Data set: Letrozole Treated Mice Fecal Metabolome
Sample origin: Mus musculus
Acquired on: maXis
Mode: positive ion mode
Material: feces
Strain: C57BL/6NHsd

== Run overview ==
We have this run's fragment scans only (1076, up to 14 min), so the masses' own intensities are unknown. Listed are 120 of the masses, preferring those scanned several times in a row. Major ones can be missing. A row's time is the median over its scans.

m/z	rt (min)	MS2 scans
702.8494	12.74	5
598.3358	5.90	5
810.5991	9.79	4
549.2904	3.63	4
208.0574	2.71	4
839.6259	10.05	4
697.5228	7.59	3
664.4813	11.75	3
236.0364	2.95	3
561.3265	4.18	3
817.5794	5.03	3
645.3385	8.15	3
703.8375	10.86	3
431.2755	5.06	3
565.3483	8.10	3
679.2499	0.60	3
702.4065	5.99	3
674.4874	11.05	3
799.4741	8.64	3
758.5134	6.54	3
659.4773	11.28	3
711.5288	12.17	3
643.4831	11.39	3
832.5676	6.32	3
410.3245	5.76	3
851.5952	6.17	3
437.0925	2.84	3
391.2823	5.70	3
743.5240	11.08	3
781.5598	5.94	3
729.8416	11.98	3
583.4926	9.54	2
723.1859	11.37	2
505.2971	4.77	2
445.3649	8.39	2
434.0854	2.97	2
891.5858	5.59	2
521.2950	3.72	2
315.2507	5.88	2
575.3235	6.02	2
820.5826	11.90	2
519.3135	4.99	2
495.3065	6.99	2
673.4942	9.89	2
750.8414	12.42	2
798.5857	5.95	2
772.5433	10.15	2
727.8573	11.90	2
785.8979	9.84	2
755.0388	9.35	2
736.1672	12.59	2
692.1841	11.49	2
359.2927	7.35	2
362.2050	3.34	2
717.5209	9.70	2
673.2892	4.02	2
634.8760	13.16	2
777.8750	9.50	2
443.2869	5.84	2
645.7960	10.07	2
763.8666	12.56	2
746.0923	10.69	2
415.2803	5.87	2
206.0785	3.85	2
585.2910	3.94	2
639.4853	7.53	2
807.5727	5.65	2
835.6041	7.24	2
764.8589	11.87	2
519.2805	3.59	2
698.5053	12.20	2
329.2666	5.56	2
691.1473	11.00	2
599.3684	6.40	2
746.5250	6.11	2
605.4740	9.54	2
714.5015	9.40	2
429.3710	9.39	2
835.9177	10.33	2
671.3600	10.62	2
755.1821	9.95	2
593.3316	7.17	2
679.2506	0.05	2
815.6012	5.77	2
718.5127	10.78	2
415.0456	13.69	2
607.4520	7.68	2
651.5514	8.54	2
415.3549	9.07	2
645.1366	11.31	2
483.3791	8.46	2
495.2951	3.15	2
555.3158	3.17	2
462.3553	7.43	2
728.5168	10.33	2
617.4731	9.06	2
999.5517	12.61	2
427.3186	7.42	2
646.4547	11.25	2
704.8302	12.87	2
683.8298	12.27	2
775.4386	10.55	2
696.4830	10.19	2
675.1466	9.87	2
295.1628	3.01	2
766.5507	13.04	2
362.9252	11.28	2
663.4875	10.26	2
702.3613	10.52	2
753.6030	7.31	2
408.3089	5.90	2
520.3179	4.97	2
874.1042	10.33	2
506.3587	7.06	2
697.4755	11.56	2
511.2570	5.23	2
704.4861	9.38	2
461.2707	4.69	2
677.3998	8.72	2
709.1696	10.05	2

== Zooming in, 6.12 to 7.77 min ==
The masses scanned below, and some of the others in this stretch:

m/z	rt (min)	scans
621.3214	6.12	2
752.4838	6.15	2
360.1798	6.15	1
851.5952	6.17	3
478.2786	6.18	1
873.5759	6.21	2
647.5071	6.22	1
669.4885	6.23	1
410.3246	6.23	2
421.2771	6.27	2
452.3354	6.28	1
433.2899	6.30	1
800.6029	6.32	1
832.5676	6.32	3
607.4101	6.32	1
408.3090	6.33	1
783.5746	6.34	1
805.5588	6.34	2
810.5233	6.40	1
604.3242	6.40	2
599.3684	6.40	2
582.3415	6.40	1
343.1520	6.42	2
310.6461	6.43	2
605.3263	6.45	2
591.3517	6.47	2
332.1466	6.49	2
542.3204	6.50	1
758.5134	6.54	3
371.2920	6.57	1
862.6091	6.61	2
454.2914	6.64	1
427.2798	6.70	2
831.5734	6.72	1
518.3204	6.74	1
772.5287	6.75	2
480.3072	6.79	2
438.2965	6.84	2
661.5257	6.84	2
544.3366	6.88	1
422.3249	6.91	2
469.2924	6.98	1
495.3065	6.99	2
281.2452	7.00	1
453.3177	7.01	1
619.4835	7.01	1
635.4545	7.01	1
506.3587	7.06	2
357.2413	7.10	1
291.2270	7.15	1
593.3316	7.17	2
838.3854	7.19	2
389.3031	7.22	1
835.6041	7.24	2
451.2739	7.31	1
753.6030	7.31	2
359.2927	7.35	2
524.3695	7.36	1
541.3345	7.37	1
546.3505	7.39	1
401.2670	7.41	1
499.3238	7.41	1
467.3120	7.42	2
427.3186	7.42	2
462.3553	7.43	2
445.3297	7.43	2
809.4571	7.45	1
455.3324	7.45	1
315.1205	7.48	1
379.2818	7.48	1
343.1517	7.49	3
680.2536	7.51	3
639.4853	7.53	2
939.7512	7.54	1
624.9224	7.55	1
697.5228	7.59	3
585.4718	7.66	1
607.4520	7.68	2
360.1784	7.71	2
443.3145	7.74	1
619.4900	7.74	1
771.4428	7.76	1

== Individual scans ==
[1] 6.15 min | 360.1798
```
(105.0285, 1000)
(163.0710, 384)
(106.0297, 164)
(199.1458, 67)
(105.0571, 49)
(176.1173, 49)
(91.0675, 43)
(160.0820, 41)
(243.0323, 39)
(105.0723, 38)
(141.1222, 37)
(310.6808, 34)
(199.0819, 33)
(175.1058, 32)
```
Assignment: Best ion formula, uncertain: C20H26NO5+. This ion alone may not settle the call. Some main peaks are unassigned, so the spectrum may be mixed.

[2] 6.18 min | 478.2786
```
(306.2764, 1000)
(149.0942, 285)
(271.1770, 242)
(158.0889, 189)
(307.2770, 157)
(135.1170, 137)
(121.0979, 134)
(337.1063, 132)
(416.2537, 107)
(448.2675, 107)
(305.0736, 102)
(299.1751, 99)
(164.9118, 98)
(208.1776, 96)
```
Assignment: Best ion formula, uncertain: C26H40NO7+.
Peak formulas, by exact mass: 149.0942: C10H13O+; 299.1751: C23H23+; 306.2764: C20H36NO+; 416.2537: C25H36O5+•; 448.2675: C25H38NO6+ (CH2O lost)

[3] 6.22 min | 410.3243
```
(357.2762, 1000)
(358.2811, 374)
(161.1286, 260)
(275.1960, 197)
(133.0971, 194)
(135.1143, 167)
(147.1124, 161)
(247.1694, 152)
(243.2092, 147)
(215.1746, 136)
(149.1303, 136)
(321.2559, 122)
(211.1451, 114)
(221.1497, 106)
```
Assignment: The ion is C24H44NO4+.
Peak formulas, by exact mass: 135.1143: C10H15+; 149.1303: C11H17+; 211.1451: C16H19+; 221.1497: C14H21O2+; 321.2559: C24H33+; 357.2762: C24H37O2+ (2 H2O + NH3 lost)
Ranked candidates for C24H40O4 [M+NH4]+: Hyodeoxycholic acid, CC(CCC(=O)O)C1CCC2C3CC(O)C4CC(O)CCC4(C)C3CCC12C: 0.10; Deoxycholic acid, CC(CCC(=O)O)C1CCC2C3CCC4CC(O)CCC4(C)C3CC(O)C12C: 0.08; CC(CCC(=O)O)C1CCC2C3CCC4CC(O)CCC4(C)C3C(O)CC12C: 0.05; CC(CCC(=O)O)C1CCC2C1C(C)CC1C2C(O)CC2CC(O)CCC21C: 0.04; Isodeoxycholic acid, CC(CCC(=O)O)C1CCC2C3C(O)CC4CCCCC4(C)C3CC(O)C12C: 0.04; not listed: 0.69

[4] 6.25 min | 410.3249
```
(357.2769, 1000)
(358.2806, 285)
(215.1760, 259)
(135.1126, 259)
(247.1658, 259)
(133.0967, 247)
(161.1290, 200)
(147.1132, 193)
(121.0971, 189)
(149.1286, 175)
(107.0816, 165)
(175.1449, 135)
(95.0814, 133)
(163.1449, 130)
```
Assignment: Likely formula C24H40O4 ([M+NH4]+, ion C24H44NO4+). Some main peaks are unassigned, so the spectrum may be mixed.

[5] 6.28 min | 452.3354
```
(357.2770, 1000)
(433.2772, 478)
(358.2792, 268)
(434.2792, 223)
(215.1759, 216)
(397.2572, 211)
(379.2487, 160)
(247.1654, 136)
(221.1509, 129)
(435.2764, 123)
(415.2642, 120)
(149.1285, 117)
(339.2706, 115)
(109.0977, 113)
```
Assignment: Tentatively CC(=O)OC1CCC2(C)C(CCC3C2CC(O)C2(C)C(C(C)CCC(=O)O)CCC32)C1 or a related isomer (C26H42O5, [M+NH4]+).

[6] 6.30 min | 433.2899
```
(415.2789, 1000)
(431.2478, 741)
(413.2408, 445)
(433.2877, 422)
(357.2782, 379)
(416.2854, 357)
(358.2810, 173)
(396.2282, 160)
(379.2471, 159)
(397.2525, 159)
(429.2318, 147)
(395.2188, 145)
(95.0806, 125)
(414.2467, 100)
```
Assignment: Best ion formula, uncertain: C24H42NaO5+. A better scan would help confirm this.

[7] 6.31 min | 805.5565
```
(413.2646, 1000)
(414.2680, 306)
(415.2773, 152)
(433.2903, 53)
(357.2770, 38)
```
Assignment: Tentatively CC(CCC(=O)O)C1CCC2C3C(O)CC4CC(OC(=O)CCC(C)C5CCC6C7C(O)CC8CC(O)CCC8(C)C7CC(O)C56C)CCC4(C)C3CCC12C or a related isomer (C48H78O8, [M+Na]+). This ion alone may not settle the call.
Peak formulas, by exact mass: 413.2646: C26H37O4+

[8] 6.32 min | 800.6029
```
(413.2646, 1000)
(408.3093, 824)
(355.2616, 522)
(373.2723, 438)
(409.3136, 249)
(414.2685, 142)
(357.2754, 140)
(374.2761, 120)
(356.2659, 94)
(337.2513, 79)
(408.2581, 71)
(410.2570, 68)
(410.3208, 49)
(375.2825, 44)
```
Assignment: Elutes with scan 7, and the two masses fit one molecule, C48H78O8, as [M+Na]+ there and [M+NH4]+ here. That would make the ion C48H82NO8+.
Peak formulas, by exact mass: 355.2616: C24H35O2+; 357.2754: C24H37O2+; 373.2723: C27H35N+•; 410.3208: C24H44NO4+; 413.2646: C26H37O4+

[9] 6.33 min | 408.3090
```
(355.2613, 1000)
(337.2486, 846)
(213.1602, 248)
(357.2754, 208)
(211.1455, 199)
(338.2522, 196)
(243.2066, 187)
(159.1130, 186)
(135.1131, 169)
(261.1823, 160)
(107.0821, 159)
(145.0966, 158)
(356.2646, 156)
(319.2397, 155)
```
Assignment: Tentatively 7alpha-hydroxy-3-oxo-5beta-cholan-24-oate, CC(CCC(=O)O)C1CCC2C3C(O)CC4CC(=O)CCC4(C)C3CCC12C or a related isomer (C24H38O4, [M+NH4]+). Class: Steroids and steroid derivatives.
Peak formulas, by exact mass: 211.1455: C16H19+; 213.1602: C16H21+; 243.2066: C18H27+; 261.1823: C17H25O2+; 319.2397: C24H31+; 337.2486: C24H33O+; 355.2613: C24H35O2+ (2 H2O + NH3 lost)
Ranked candidates for C24H38O4 [M+NH4]+: 7alpha-hydroxy-3-oxo-5beta-cholan-24-oate, CC(CCC(=O)O)C1CCC2C3C(O)CC4CC(=O)CCC4(C)C3CCC12C: 0.40; 12alpha-hydroxy-3-oxo-5beta-cholan-24-oate, CC(CCC(=O)O)C1CCC2C3CCC4CC(=O)CCC4(C)C3CC(O)C12C: 0.24; 3beta-Hydroxy-11-oxo-5beta-cholan-24-oic Acid, CC(CCC(=O)O)C1CCC2C3CCC4CC(O)CCC4(C)C3C(=O)CC12C: 0.06; CC(CCC(=O)O)C1CCC2C3CC(=O)C4CC(O)CCC4(C)C3CCC12C: 0.05; not listed: 0.25

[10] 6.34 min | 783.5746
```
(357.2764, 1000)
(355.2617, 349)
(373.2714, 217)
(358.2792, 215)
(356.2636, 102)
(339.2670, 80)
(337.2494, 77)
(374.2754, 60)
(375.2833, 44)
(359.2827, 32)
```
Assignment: Comes out with scan 7, and together they fit one molecule, C48H78O8, as [M+Na]+ there and [M+H]+ here. Tentatively CC(CCC(=O)O)C1CCC2C3C(O)CC4CC(OC(=O)CCC(C)C5CCC6C7C(O)CC8CC(O)CCC8(C)C7CC(O)C56C)CCC4(C)C3CCC12C or a related isomer (C48H78O8, [M+H]+).
Peak formulas, by exact mass: 337.2494: C24H33O+; 355.2617: C24H35O2+; 357.2764: C24H37O2+; 373.2714: C24H37O3+; 375.2833: C24H39O3+
Ranked candidates for C48H78O8 [M+H]+: CC(CCC(=O)O)C1CCC2C3C(O)CC4CC(OC(=O)CCC(C)C5CCC6C7C(O)CC8CC(O)CCC8(C)C7CC(O)C56C)CCC4(C)C3CCC12C: 0.34; CC(CCC(=O)OC1CCC2(C)C(C1)CC(O)C1C2CC(O)C2(C)C(C(C)CCC(=O)O)CCC12)C1CCC2C3CCC4CC(O)CCC4(C)C3CC(O)C12C: 0.10; CC(CCC(=O)OC1CCC2(C)C(C1)CC(O)C1C2CC(O)C2(C)C(C(C)CCC(=O)O)CCC12)C1CCC2C3C(O)CC4CC(O)CCC4(C)C3CCC12C: 0.07; not listed: 0.49

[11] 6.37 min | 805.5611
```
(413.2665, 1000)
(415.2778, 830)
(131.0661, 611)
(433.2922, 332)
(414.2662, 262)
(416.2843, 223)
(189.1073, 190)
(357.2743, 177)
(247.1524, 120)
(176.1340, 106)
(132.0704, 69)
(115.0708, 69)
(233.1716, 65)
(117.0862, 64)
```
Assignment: Likely formula C48H78O8 ([M+Na]+, ion C48H78NaO8+). This ion alone may not settle the call.
Peak formulas, by exact mass: 233.1716: C12H25O4+; 247.1524: C12H23O5+; 413.2665: C26H37O4+; 416.2843: C24H41NaO4+•; 433.2922: C26H41O5+

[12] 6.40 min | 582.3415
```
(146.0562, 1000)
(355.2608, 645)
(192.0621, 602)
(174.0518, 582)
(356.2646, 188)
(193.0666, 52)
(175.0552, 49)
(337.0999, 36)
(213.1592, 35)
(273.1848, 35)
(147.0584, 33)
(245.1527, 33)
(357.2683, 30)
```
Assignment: The ion is C34H48NO7+. This ion alone may not settle the call.
Peak formulas, by exact mass: 174.0518: C10H8NO2+; 192.0621: C10H10NO3+; 355.2608: C24H35O2+

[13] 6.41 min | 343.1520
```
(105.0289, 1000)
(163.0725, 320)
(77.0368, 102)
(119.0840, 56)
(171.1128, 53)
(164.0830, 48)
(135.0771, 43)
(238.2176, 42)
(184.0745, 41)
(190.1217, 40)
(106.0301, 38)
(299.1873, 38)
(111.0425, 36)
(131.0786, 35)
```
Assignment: The ion is C20H23O5+. Some main peaks are unassigned, so the spectrum may be mixed.

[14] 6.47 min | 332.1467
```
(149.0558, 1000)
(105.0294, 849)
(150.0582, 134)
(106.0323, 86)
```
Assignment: Best ion formula, uncertain: C18H22NO5+. This ion alone may not settle the call. Some main peaks are unassigned, so the spectrum may be mixed.

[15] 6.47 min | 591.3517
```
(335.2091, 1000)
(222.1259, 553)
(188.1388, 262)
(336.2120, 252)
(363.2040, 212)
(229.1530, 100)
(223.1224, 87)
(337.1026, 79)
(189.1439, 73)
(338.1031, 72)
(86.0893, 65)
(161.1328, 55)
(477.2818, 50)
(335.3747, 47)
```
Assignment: Best ion formula, uncertain: C34H47N4O5+.
Peak formulas, by exact mass: 222.1259: C16H16N+; 229.1530: C11H21N2O3+; 335.2091: C22H27N2O+; 337.1026: C20H17O5+; 363.2040: C23H27N2O2+

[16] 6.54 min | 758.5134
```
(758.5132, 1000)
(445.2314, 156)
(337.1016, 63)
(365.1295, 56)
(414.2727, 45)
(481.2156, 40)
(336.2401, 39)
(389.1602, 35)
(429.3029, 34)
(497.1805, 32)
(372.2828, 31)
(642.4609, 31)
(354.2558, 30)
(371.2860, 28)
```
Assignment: Unknown.

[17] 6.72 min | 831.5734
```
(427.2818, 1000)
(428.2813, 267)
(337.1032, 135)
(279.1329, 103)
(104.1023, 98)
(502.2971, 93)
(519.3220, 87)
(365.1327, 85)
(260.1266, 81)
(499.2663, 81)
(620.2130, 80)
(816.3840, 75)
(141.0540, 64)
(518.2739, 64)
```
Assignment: Best ion formula, uncertain: C50H80NaO8+.
Peak formulas, by exact mass: 141.0540: C7H9O3+; 427.2818: C27H39O4+; 499.2663: C29H39O7+; 519.3220: C28H48NaO7+

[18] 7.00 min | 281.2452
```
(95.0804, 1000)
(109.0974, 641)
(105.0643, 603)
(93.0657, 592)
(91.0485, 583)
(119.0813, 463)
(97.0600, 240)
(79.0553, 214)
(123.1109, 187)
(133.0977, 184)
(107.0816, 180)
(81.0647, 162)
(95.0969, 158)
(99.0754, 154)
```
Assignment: No confident match or formula.

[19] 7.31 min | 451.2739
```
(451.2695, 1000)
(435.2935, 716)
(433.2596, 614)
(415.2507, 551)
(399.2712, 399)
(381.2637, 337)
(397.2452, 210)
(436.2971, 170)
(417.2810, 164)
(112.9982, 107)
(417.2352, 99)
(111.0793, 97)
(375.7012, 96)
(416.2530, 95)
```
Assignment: Losses from the precursor: H2O to 433.2596, H2S to 417.2810, 2 H2O to 415.2507.

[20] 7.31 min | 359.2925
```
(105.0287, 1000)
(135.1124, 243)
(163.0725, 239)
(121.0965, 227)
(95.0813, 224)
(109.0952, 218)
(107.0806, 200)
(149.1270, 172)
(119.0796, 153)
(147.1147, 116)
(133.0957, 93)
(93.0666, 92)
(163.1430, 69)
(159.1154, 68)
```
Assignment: Best ion formula, uncertain: C24H39O2+. Some main peaks are unassigned, so the spectrum may be mixed.

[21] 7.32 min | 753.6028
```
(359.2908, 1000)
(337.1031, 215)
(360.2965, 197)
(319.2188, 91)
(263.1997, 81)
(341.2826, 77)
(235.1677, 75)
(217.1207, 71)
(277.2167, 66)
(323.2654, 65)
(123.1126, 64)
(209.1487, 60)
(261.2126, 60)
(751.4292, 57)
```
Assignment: The ion is C48H81O6+.
Peak formulas, by exact mass: 217.1207: C14H17O2+; 235.1677: C15H23O2+; 359.2908: C24H39O2+

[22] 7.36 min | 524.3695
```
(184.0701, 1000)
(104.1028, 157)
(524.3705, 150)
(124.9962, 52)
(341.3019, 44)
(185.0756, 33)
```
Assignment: The ion is C26H55NO7P+. Class: Glycerophospholipids. A better scan would help confirm this.
Peak formulas, by exact mass: 184.0701: C5H15NO4P+; 341.3019: C21H41O3+; 524.3705: C26H55NO7P+ precursor

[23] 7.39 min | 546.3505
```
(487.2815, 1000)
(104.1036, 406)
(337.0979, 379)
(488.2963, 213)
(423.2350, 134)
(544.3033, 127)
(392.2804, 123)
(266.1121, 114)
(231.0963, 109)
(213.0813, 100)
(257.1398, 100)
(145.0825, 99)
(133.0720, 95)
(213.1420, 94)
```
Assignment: The ion is C26H54NNaO7P+. This ion alone may not settle the call.

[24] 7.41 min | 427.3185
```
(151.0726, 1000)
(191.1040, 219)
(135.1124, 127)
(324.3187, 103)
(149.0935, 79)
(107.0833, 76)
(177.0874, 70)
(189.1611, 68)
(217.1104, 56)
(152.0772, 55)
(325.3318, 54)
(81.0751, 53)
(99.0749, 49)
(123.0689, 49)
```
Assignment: Best ion formula, uncertain: C28H43O3+.
Peak formulas, by exact mass: 107.0833: C8H11+; 149.0935: C10H13O+; 151.0726: C9H11O2+; 189.1611: C14H21+; 191.1040: C12H15O2+

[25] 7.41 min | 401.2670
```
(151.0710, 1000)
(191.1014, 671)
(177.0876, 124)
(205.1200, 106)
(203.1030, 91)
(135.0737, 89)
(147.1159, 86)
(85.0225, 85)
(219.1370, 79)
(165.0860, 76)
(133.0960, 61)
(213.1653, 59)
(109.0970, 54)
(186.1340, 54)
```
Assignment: The ion is C25H37O4+. A better scan would help confirm this. Some main peaks are unassigned, so the spectrum may be mixed.

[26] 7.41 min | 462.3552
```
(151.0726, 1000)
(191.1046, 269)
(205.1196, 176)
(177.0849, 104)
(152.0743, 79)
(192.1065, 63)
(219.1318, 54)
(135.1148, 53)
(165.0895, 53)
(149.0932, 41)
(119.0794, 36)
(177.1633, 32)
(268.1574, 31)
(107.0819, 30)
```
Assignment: Likely formula C28H44O4 ([M+NH4]+, ion C28H48NO4+). Class: Prenol lipids.
Peak formulas, by exact mass: 135.1148: C10H15+; 151.0726: C9H11O2+; 165.0895: C10H13O2+; 191.1046: C12H15O2+; 205.1196: C13H17O2+

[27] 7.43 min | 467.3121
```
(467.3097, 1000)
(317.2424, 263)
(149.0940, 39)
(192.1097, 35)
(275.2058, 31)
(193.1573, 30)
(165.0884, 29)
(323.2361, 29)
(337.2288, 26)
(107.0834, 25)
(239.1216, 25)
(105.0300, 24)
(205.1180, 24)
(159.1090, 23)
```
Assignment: Comes out with scan 26, and the two masses fit one molecule, C28H44O4, as [M+NH4]+ there and [M+Na]+ here. That would make the ion C28H44NaO4+.
Peak formulas, by exact mass: 105.0300: C5H6NaO+; 107.0834: C8H11+; 149.0940: C10H13O+; 165.0884: C10H13O2+; 193.1573: C13H21O+; 205.1180: C11H18NaO2+; 239.1216: C11H20NaO4+; 467.3097: C28H44NaO4+ precursor

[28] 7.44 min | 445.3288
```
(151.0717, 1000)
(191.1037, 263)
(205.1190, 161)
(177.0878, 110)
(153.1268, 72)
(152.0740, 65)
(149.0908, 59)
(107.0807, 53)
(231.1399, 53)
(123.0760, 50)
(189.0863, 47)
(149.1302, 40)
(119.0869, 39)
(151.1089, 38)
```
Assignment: Appears at about the same time as scan 26, and together they fit one molecule, C28H44O4, as [M+NH4]+ there and [M+H]+ here. The ion is then C28H45O4+.

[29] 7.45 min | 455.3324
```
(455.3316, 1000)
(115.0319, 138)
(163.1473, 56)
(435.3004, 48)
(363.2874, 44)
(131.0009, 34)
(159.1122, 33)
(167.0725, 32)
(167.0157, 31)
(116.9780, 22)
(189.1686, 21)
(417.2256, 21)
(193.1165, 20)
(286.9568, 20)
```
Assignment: Best ion formula, uncertain: C24H48NaO6+.

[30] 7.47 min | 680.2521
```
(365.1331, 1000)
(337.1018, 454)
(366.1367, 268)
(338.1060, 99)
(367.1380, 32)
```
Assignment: Tentative formulas, best first: C32H42NO15+, score 0.32.

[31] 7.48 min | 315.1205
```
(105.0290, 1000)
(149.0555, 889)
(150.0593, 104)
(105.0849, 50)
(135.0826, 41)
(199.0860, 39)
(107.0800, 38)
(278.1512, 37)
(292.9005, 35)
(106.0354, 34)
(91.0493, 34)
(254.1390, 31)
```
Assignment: The ion is C18H19O5+. A better scan would help confirm this. Some main peaks are unassigned, so the spectrum may be mixed.

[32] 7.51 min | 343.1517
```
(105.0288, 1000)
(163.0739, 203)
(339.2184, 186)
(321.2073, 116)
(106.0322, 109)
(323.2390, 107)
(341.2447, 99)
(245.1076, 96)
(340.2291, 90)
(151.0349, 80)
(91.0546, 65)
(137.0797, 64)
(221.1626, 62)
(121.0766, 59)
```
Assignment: Best ion formula, uncertain: C20H23O5+. Some main peaks are unassigned, so the spectrum may be mixed.

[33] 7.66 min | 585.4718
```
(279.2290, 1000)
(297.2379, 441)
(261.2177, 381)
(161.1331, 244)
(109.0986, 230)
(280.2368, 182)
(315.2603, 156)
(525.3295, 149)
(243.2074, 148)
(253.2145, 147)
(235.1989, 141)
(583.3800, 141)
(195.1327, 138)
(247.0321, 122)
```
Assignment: Best ion formula, uncertain: C34H65O7+.
Peak formulas, by exact mass: 243.2074: C18H27+; 253.2145: C16H29O2+; 261.2177: C18H29O+; 279.2290: C18H31O2+; 297.2379: C18H33O3+

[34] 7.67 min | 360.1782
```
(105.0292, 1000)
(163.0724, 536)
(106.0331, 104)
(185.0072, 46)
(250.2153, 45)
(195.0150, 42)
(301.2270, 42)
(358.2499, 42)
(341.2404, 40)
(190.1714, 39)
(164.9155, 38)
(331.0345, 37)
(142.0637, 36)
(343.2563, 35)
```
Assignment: Best ion formula, uncertain: C20H26NO5+. This ion alone may not settle the call. Some main peaks are unassigned, so the spectrum may be mixed.

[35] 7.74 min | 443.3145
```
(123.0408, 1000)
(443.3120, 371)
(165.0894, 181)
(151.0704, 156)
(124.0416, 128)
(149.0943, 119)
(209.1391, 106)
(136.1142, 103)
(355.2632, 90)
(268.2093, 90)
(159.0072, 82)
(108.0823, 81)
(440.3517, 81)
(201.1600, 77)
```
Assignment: Likely formula C28H42O4 ([M+H]+, ion C28H43O4+). Some main peaks are unassigned, so the spectrum may be mixed.

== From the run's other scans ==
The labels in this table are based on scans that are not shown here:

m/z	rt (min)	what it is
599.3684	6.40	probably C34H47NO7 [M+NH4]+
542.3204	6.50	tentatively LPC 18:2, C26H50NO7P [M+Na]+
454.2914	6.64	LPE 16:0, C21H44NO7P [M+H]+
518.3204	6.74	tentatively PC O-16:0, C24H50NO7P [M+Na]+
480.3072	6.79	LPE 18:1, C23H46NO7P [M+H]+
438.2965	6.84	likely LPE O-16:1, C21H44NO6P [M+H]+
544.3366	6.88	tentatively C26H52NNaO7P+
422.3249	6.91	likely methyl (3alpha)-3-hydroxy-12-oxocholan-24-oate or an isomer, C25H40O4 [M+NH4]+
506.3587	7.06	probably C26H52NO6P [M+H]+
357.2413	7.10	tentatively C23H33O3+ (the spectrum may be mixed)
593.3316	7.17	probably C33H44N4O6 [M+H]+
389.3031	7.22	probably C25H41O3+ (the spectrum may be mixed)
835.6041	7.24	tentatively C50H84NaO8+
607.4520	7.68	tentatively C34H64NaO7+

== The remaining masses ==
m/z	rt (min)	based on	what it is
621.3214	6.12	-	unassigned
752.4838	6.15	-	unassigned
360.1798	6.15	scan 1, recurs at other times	tentatively C20H26NO5+ (the spectrum may be mixed) (perhaps background, or a peak's tail)
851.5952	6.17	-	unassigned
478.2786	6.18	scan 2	tentatively C26H40NO7+
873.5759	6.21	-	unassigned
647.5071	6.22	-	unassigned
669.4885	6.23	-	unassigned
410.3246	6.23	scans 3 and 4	probably C24H40O4 [M+NH4]+ (the spectrum may be mixed)
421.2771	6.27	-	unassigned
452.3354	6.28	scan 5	tentatively CC(=O)OC1CCC2(C)C(CCC3C2CC(O)C2(C)C(C(C)CCC(=O)O)CCC32)C1 or an isomer, C26H42O5 [M+NH4]+
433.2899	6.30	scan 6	tentatively C24H42NaO5+
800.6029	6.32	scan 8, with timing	probably [M+NH4]+ of the molecule that gives 783.5746 (C48H78O8)
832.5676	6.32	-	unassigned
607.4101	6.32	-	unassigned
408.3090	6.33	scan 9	tentatively 7alpha-hydroxy-3-oxo-5beta-cholan-24-oate or an isomer, C24H38O4 [M+NH4]+
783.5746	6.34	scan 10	tentatively CC(CCC(=O)O)C1CCC2C3C(O)CC4CC(OC(=O)CCC(C)C5CCC6C7C(O)CC8CC(O)CCC8(C)C7CC(O)C56C)CCC4(C)C3CCC12C or an isomer, C48H78O8 [M+H]+
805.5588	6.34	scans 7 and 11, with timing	probably [M+Na]+ of the molecule that gives 783.5746 (C48H78O8)
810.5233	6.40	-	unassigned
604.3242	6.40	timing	probably [M+Na]+ of the molecule that gives 599.3684 (C34H47NO7)
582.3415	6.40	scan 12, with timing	probably [M+H]+ of the molecule that gives 599.3684 (C34H47NO7)
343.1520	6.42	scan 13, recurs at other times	probably C20H23O5+ (the spectrum may be mixed) (perhaps background, or a peak's tail)
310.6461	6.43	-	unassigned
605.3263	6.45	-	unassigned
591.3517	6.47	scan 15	tentatively C34H47N4O5+
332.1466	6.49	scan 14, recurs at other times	tentatively C18H22NO5+ (the spectrum may be mixed) (perhaps background, or a peak's tail)
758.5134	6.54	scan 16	unassigned
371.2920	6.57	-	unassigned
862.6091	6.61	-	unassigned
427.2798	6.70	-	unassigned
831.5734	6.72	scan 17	tentatively C50H80NaO8+
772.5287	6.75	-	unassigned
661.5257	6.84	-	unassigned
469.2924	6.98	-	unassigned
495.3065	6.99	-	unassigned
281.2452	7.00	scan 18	unassigned
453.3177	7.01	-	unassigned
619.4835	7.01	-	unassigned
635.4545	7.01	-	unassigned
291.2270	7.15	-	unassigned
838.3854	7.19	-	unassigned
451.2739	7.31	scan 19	unassigned
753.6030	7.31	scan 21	C48H81O6+
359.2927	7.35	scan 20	tentatively C24H39O2+ (the spectrum may be mixed)
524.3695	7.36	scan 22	probably C26H55NO7P+
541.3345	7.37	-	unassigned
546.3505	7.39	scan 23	probably C26H54NNaO7P+
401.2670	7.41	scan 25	probably C25H37O4+ (the spectrum may be mixed)
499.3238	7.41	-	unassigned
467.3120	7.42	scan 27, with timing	probably [M+Na]+ of the molecule that gives 462.3553 (C28H44O4)
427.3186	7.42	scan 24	tentatively C28H43O3+
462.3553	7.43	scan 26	probably C28H44O4 [M+NH4]+
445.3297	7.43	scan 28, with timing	probably [M+H]+ of the molecule that gives 462.3553 (C28H44O4)
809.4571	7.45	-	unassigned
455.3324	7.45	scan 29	tentatively C24H48NaO6+
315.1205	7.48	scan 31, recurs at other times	probably C18H19O5+ (the spectrum may be mixed) (perhaps background, or a peak's tail)
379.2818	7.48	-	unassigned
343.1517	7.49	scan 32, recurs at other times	tentatively C20H23O5+ (the spectrum may be mixed) (perhaps background, or a peak's tail)
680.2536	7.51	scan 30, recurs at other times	unassigned (perhaps background, or a peak's tail)
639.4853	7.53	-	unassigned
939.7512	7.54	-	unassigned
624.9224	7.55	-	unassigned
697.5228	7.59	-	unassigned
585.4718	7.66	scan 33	tentatively C34H65O7+
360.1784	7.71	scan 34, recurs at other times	tentatively C20H26NO5+ (the spectrum may be mixed) (perhaps background, or a peak's tail)
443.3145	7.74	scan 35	probably C28H42O4 [M+H]+ (the spectrum may be mixed)
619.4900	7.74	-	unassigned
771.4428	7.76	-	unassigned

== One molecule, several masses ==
- At 6.34 min, 3 masses probably come from one molecule, tentatively CC(CCC(=O)O)C1CCC2C3C(O)CC4CC(OC(=O)CCC(C)C5CCC6C7C(O)CC8CC(O)CCC8(C)C7CC(O)C56C)CCC4(C)C3CCC12C or an isomer (C48H78O8): 783.5746 [M+H]+, 805.5588 [M+Na]+ and 800.6029 [M+NH4]+.
- At 6.40 min, 3 masses probably come from one molecule, C34H47NO7: 599.3684 [M+NH4]+, 582.3415 [M+H]+ and 604.3242 [M+Na]+.
- At 7.43 min, 3 masses probably come from one molecule, C28H44O4: 462.3553 [M+NH4]+, 445.3297 [M+H]+ and 467.3120 [M+Na]+.